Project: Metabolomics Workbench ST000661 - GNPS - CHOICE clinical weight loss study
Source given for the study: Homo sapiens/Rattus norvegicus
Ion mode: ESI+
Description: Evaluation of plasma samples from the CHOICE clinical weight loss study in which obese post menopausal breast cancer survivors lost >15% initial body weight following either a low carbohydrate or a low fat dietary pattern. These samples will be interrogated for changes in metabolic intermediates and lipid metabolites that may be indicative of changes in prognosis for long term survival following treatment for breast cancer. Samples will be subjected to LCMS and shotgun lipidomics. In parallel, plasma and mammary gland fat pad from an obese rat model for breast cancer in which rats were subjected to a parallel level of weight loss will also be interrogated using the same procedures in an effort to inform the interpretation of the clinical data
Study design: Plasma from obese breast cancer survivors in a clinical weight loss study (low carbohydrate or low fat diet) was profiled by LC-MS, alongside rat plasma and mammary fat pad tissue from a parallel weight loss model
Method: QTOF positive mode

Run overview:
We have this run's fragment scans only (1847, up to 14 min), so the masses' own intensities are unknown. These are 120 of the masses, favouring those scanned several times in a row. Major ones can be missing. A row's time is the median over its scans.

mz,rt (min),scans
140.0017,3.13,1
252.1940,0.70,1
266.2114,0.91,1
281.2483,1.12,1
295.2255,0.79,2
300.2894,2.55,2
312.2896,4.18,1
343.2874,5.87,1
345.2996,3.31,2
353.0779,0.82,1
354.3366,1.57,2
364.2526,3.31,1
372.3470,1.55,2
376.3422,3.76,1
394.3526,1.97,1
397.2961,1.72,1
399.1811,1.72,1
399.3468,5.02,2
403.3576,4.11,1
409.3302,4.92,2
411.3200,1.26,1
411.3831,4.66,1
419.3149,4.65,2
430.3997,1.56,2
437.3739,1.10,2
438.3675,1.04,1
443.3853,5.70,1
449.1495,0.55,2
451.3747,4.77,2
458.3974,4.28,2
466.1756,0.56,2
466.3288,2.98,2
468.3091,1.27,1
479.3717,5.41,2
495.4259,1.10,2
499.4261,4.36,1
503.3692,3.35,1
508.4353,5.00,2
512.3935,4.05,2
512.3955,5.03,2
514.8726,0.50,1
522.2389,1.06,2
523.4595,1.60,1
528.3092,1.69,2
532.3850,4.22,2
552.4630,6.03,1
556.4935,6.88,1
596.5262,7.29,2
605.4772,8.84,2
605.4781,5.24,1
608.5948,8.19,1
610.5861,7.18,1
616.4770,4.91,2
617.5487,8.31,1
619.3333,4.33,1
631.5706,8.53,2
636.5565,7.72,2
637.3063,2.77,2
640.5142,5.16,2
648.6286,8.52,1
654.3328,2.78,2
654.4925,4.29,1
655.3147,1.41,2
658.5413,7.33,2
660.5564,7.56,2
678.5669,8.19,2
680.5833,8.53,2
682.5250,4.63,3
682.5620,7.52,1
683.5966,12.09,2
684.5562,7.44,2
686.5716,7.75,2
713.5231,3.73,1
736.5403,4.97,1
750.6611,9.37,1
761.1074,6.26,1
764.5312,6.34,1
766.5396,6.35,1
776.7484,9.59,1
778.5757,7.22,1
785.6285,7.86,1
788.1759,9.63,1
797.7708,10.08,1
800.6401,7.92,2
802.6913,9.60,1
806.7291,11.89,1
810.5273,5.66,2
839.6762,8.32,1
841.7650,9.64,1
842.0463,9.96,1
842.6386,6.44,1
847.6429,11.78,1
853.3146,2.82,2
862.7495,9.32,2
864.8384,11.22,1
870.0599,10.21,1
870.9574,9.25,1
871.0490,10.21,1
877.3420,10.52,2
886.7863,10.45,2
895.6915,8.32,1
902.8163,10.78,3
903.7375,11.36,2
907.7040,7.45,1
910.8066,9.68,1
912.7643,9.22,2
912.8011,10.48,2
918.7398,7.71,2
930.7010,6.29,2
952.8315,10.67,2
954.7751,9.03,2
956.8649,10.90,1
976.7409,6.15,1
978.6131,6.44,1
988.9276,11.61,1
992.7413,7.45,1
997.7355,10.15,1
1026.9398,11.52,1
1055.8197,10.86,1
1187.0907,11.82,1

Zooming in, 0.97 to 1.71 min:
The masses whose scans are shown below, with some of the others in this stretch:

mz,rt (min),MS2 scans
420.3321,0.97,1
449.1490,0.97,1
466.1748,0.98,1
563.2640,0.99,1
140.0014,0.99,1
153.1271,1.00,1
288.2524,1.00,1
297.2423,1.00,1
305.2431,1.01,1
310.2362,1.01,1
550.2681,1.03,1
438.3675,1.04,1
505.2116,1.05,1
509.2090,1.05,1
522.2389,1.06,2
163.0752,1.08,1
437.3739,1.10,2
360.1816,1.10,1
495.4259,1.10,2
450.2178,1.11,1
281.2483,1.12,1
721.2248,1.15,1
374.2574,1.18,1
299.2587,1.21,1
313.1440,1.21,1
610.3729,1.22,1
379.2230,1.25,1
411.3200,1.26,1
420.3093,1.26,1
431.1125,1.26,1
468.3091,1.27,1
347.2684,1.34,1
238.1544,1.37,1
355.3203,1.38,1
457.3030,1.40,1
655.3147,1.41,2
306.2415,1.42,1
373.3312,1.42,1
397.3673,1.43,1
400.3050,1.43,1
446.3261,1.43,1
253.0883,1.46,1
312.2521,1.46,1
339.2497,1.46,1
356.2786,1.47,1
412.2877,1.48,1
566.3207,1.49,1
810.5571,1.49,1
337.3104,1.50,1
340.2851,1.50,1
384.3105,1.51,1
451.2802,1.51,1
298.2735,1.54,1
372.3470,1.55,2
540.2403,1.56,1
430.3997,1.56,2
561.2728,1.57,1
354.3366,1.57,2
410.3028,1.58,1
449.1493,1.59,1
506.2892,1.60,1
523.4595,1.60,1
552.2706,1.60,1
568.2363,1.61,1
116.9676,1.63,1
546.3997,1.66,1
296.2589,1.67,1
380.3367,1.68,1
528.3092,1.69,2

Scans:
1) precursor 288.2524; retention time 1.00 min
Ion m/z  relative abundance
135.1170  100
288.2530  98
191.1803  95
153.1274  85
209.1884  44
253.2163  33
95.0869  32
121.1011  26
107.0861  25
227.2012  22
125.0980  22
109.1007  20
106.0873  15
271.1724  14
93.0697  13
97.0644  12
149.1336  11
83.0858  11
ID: Ion formula C16H34NO3+; adduct and structure open. Estimated probability 0.95.
Assigned peaks:
- 83.0858 C6H11+
- 93.0697 C7H9+
- 95.0869 C7H11+
- 97.0644 C6H9O+
- 107.0861 C8H11+
- 109.1007 C8H13+
- 121.1011 C9H13+
- 135.1170 C10H15+
- 149.1336 C11H17+
- 153.1274 C10H17O+
- 191.1803 C14H23+
- 227.2012 C14H27O2+
- 253.2163 C16H29O2+
- 288.2530 C16H34NO3+ (precursor)

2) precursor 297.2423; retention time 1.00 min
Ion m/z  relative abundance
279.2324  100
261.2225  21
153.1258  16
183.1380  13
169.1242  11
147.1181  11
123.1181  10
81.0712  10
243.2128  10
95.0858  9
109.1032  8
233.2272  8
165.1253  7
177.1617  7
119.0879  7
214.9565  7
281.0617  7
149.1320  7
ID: [M+H]+ of C18H32O3. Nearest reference: FA 18:2;O; the fit is partial. Compound class: fatty acid.
Assigned peaks:
- 81.0712 C6H9+
- 95.0858 C7H11+
- 123.1181 C9H15+
- 147.1181 C11H15+
- 149.1320 C11H17+
- 233.2272 C17H29+
- 243.2128 C18H27+
- 261.2225 C18H29O+
- 279.2324 C18H31O2+

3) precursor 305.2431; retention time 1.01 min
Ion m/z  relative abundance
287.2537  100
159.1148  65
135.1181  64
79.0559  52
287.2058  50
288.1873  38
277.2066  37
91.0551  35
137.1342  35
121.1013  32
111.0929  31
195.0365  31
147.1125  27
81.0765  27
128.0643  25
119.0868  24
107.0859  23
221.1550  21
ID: By mass alone: 147.1125 C6H15N2O2+, 91.0551 C7H7+. Commonly read as 91.0551 (benzyl or tropylium), though other structures fit. Formula: undetermined. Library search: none.

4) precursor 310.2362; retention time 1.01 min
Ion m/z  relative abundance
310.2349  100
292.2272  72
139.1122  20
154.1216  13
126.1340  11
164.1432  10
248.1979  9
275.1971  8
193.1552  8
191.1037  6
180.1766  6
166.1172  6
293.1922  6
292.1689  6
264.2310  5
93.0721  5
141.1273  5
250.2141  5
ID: Ion formula C16H33NNaO3+; adduct and structure open. Another ion of the same compound would help confirm this. Estimated probability 0.93.
Assigned peaks:
- 139.1122 C9H15O+
- 141.1273 C9H17O+
- 154.1216 C7H17NNaO+
- 164.1432 C11H18N+
- 248.1979 C14H27NNaO+
- 250.2141 C14H29NNaO+
- 264.2310 C15H31NNaO+
- 292.2272 C16H31NNaO2+
- 310.2349 C16H33NNaO3+ (precursor)

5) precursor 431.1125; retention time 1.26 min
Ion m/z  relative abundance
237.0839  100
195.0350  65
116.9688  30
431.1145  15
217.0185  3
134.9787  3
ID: Tentative formulas, best first: C21H18F3N4OS+ 0.25. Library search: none.

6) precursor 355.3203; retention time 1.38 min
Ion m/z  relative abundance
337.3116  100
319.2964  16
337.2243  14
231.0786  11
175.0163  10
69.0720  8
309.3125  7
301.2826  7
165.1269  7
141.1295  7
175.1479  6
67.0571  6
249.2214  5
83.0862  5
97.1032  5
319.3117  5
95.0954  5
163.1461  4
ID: Ion formula C22H43O3+; adduct and structure open. Estimated probability 0.99.
Assigned peaks:
- 83.0862 C6H11+
- 165.1269 C11H17O+
- 175.1479 C13H19+
- 337.3116 C22H41O2+

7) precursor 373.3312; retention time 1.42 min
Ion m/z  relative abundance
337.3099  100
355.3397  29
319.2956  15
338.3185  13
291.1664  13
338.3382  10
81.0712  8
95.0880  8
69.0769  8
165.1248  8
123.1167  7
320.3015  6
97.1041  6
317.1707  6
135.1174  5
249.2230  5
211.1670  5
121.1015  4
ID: Ion C22H45O4+, likely [M+H]+ of C22H44O4; structure open. Estimated probability 0.95.
Assigned peaks:
- 121.1015 C9H13+
- 123.1167 C9H15+
- 135.1174 C10H15+
- 337.3099 C22H41O2+
Candidates for C22H44O4 [M+H]+, with the chance of each:
- 0.27 11,14-dihydroxydocosanoic acid, CCCCCCCCC(O)CCC(O)CCCCCCCCCC(=O)O
- 0.15 10,13-dihydroxydocosanoic acid, CCCCCCCCCC(O)CCC(O)CCCCCCCCC(=O)O
- 0.09 12,15-dihydroxydocosanoic acid, CCCCCCCC(O)CCC(O)CCCCCCCCCCC(=O)O
- 0.05 13,14-dihydroxy-docosanoic acid, CCCCCCCCC(O)C(O)CCCCCCCCCCCC(=O)O
- 0.44 something else

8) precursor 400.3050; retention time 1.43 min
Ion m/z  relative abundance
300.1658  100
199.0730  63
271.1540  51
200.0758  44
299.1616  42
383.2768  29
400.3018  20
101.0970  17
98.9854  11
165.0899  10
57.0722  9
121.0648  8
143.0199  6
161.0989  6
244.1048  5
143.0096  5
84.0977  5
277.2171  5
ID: Ion formula C22H42NO5+; adduct and structure open. A better scan would help confirm this.

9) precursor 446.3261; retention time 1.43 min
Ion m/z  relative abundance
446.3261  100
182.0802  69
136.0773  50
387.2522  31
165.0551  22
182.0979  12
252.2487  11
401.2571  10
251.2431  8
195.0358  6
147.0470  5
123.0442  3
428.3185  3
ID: Ion formula C27H44NO4+; adduct and structure open.

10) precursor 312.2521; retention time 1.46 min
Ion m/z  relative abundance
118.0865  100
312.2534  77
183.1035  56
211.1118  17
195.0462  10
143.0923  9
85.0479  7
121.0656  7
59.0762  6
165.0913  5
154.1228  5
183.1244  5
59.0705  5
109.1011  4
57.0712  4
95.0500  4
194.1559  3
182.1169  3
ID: By mass alone: 143.0923 C5H11N4O+, 118.0865 C5H12NO2+. Formula: undetermined. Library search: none.

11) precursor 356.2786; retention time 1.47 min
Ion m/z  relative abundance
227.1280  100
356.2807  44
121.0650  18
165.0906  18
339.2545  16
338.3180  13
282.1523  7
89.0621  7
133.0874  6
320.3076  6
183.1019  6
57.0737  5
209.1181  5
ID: [M+NH4]+ of C20H34O4, probably CC(C)(C)CC(C)(C)c1ccc(OCCOCCOCCO)cc1. Estimated probability 0.72.
Assigned peaks:
- 121.0650 C8H9O+
- 165.0906 C10H13O2+
- 183.1019 C10H15O3+
- 227.1280 C12H19O4+ (*c1ccc(OCCOCCOCCO)cc1)
- 339.2545 C20H35O4+
- 356.2807 C20H38NO4+ (precursor)
Candidates for C20H34O4 [M+NH4]+, with the chance of each:
- 0.72 CC(C)(C)CC(C)(C)c1ccc(OCCOCCOCCO)cc1
- 0.28 something else

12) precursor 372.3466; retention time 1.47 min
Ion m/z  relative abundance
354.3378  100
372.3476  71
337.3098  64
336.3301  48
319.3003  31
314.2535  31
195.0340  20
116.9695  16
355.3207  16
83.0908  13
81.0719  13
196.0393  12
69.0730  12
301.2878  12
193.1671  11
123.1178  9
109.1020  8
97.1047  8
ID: Ion C22H46NO3+, likely [M+H]+ of C22H45NO3; structure open. Estimated probability 0.76.
Assigned peaks:
- 109.1020 C8H13+
- 123.1178 C9H15+
- 301.2878 C22H37+
- 319.3003 C22H39O+
- 337.3098 C22H41O2+
- 354.3378 C22H44NO2+
- 355.3207 C22H43O3+
- 372.3476 C22H46NO3+ (precursor)

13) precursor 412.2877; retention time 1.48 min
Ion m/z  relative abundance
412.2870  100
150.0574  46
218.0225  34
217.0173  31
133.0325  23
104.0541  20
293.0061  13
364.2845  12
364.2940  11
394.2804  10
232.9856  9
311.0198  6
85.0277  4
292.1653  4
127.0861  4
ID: Ion formula C23H42NO3S+; adduct and structure open.

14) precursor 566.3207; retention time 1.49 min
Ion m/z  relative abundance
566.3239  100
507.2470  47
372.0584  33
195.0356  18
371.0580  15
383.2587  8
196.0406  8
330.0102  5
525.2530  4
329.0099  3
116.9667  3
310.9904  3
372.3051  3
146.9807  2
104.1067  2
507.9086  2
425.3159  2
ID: Ion C28H50NNaO7P+, likely [M+Na]+ of C28H50NO7P; structure open. Estimated probability 0.96.
Assigned peaks:
- 104.1067 C5H14NO+
- 507.2470 C25H41NaO7P+
- 566.3239 C28H50NNaO7P+ (precursor)

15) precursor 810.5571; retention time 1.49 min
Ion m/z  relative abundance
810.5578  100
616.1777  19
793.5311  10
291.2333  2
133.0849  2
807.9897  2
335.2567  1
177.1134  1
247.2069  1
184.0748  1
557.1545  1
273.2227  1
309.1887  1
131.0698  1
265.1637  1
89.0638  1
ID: Ion C41H80NO14+, likely [M+NH4]+ of C41H76O14; structure open.

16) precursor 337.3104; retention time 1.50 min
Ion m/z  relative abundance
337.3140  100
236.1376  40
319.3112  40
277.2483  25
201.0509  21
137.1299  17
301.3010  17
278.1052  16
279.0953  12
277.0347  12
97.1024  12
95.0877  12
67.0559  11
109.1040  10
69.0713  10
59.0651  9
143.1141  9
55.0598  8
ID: By mass alone: 97.1024 C7H13+. Formula: undetermined. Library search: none.

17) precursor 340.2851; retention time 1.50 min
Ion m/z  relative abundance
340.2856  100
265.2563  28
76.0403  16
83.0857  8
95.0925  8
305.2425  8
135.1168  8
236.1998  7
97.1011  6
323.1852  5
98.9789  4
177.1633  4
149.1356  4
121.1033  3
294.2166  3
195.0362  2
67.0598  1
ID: Ion formula C20H38NO3+; adduct and structure open.

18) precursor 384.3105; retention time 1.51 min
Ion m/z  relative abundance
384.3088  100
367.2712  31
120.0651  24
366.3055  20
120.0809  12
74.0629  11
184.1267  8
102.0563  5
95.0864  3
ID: By mass alone: 120.0809 C8H10N+, 120.0651 C4H10NO3+, 102.0563 C4H8NO2+, 95.0864 C7H11+. Commonly read as 120.0809 (phenylalanine immonium), though other structures fit. Formula: undetermined. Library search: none.

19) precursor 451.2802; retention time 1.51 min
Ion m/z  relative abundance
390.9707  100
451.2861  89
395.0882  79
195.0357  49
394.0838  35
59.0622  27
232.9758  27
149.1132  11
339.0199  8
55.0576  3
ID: Tentative composition C27H40NaO4+. Another ion of the same compound would help confirm this.

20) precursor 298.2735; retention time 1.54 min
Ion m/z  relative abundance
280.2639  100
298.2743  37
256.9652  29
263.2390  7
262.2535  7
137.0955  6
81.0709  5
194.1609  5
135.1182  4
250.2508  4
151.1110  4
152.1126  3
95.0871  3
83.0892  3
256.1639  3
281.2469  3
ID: Tentatively the lipid SPB 18:2;O2 (C18H35NO2, [M+H]+). Estimated probability 0.61.
Assigned peaks:
- 81.0709 C6H9+
- 135.1182 C10H15+
- 137.0955 C9H13O+
- 262.2535 C18H32N+
- 263.2390 C18H31O+
- 280.2639 C18H34NO+
- 298.2743 C18H36NO2+ (precursor)

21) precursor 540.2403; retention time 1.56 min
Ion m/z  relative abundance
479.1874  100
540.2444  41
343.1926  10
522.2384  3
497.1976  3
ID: Tentative formulas, best first: C30H38NO6S+ 0.12. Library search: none.

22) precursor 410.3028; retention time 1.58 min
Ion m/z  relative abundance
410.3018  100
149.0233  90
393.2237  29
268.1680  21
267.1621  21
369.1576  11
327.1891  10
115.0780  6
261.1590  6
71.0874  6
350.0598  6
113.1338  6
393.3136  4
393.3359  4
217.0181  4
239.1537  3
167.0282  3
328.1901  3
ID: Appears at about the same time as scan 12, and the two masses fit one molecule, C22H45NO3, as [M+H]+ there and [M+K]+ here. So this ion is probably C22H45KNO3+.

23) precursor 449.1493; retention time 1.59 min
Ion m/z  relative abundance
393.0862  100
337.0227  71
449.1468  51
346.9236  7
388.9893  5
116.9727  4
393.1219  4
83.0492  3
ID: Mass differences fit C4H8 to 393.0862. Tentative formulas, best first: C20H25N4O6S+ 0.11. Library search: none.

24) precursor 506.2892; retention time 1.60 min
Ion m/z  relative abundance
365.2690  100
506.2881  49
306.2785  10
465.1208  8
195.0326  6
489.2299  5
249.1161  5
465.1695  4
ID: Tentative composition C24H45NO8P+. A better scan would help confirm this. Estimated probability 0.61.
Assigned peaks:
- 306.2785 C20H36NO+
- 365.2690 C22H37O4+
- 506.2881 C24H45NO8P+ (precursor)

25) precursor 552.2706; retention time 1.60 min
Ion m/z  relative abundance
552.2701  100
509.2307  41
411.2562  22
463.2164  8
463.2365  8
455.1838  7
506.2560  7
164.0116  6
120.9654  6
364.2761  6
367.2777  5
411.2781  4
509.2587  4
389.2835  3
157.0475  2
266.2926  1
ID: Tentative composition C26H44NNaO8P+.
Assigned peaks:
- 157.0475 C5H10NaO4+
- 389.2835 C21H42O4P+
- 411.2562 C22H38NO4P+•
- 509.2307 C24H39NaO8P+
- 552.2701 C26H44NNaO8P+ (precursor)

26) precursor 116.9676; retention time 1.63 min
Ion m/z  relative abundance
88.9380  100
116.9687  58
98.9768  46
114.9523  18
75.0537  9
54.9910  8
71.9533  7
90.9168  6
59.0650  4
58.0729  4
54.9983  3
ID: Reads as inorganic or metal-containing ion. Estimated probability 0.80.

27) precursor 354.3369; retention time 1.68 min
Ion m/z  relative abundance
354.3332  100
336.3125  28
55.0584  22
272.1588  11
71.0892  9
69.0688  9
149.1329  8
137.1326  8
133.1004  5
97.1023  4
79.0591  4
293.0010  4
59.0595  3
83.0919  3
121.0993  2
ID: This mass peaks at the same time as that of scan 12, and together they fit one molecule, C22H45NO3, as [M+H]+ there and [M+H-H2O]+ here. From this scan alone: By mass alone: 149.1329 C11H17+, 137.1326 C10H17+, 97.1023 C7H13+, 59.0595 C2H7N2+. Formula: undetermined. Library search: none.

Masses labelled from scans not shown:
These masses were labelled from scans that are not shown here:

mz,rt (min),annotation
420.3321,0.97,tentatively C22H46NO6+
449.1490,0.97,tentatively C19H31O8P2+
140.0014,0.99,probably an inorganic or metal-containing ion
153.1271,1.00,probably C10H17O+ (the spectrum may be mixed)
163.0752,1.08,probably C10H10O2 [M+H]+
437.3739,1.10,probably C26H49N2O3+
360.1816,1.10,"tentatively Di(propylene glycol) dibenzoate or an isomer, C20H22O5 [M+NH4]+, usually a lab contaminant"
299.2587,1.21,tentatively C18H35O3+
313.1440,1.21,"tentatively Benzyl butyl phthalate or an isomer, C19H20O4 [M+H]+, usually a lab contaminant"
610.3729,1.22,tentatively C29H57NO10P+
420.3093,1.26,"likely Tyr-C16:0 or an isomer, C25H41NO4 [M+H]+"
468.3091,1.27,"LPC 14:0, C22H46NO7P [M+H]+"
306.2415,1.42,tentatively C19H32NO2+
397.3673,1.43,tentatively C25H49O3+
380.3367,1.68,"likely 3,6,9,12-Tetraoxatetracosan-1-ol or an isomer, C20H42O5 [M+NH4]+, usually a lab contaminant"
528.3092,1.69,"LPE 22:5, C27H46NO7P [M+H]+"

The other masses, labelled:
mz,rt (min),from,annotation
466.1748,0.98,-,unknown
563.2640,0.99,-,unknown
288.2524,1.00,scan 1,C16H34NO3+
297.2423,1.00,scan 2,"tentatively FA 18:2;O or an isomer, C18H32O3 [M+H]+"
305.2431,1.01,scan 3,unknown
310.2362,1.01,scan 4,probably C16H33NNaO3+
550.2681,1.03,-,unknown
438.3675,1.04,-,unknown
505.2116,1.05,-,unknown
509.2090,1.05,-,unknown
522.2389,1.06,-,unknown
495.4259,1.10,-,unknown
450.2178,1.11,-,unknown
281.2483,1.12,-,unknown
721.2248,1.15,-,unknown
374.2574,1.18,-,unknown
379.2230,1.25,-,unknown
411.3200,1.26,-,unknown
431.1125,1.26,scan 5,unknown
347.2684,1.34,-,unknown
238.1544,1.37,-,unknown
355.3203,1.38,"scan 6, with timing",probably [M+H-H2O]+ of the molecule that gives 373.3312 (C22H44O4)
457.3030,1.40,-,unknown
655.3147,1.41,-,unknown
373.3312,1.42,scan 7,probably C22H44O4 [M+H]+
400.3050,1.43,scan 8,probably C22H42NO5+
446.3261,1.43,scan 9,probably C27H44NO4+
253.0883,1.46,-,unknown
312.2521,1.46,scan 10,unknown
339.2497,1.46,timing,"probably [M+H]+ of the molecule that gives 356.2786 (likely CC(C)(C)CC(C)(C)c1ccc(OCCOCCOCCO)cc1), usually a lab contaminant"
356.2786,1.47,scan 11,"likely CC(C)(C)CC(C)(C)c1ccc(OCCOCCOCCO)cc1, C20H34O4 [M+NH4]+, usually a lab contaminant"
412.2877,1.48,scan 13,probably C23H42NO3S+
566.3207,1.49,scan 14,probably C28H50NO7P [M+Na]+
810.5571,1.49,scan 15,probably C41H76O14 [M+NH4]+
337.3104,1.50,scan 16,unknown
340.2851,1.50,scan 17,probably C20H38NO3+
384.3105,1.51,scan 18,unknown
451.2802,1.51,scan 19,tentatively C27H40NaO4+
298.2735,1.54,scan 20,"tentatively SPB 18:2;O2, C18H35NO2 [M+H]+"
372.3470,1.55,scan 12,probably C22H45NO3 [M+H]+
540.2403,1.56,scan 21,unknown
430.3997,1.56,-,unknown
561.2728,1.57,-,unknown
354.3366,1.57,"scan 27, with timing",probably [M+H-H2O]+ of the molecule that gives 372.3470 (C22H45NO3)
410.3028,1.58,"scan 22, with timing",probably [M+K]+ of the molecule that gives 372.3470 (C22H45NO3)
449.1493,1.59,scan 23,unknown
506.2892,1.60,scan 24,tentatively C24H45NO8P+
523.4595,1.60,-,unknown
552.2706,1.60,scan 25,tentatively C26H44NNaO8P+
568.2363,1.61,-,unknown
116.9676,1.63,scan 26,probably an inorganic or metal-containing ion
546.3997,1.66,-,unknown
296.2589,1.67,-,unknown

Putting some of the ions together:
- At 1.42 min, 2 masses probably come from one molecule, C22H44O4: 373.3312 [M+H]+ and 355.3203 [M+H-H2O]+.
- At 1.47 min, 2 masses probably come from one molecule, likely CC(C)(C)CC(C)(C)c1ccc(OCCOCCOCCO)cc1 (C20H34O4), usually a lab contaminant: 356.2786 [M+NH4]+ and 339.2497 [M+H]+.
- At 1.55 min, 3 masses probably come from one molecule, C22H45NO3: 372.3470 [M+H]+, 410.3028 [M+K]+ and 354.3366 [M+H-H2O]+.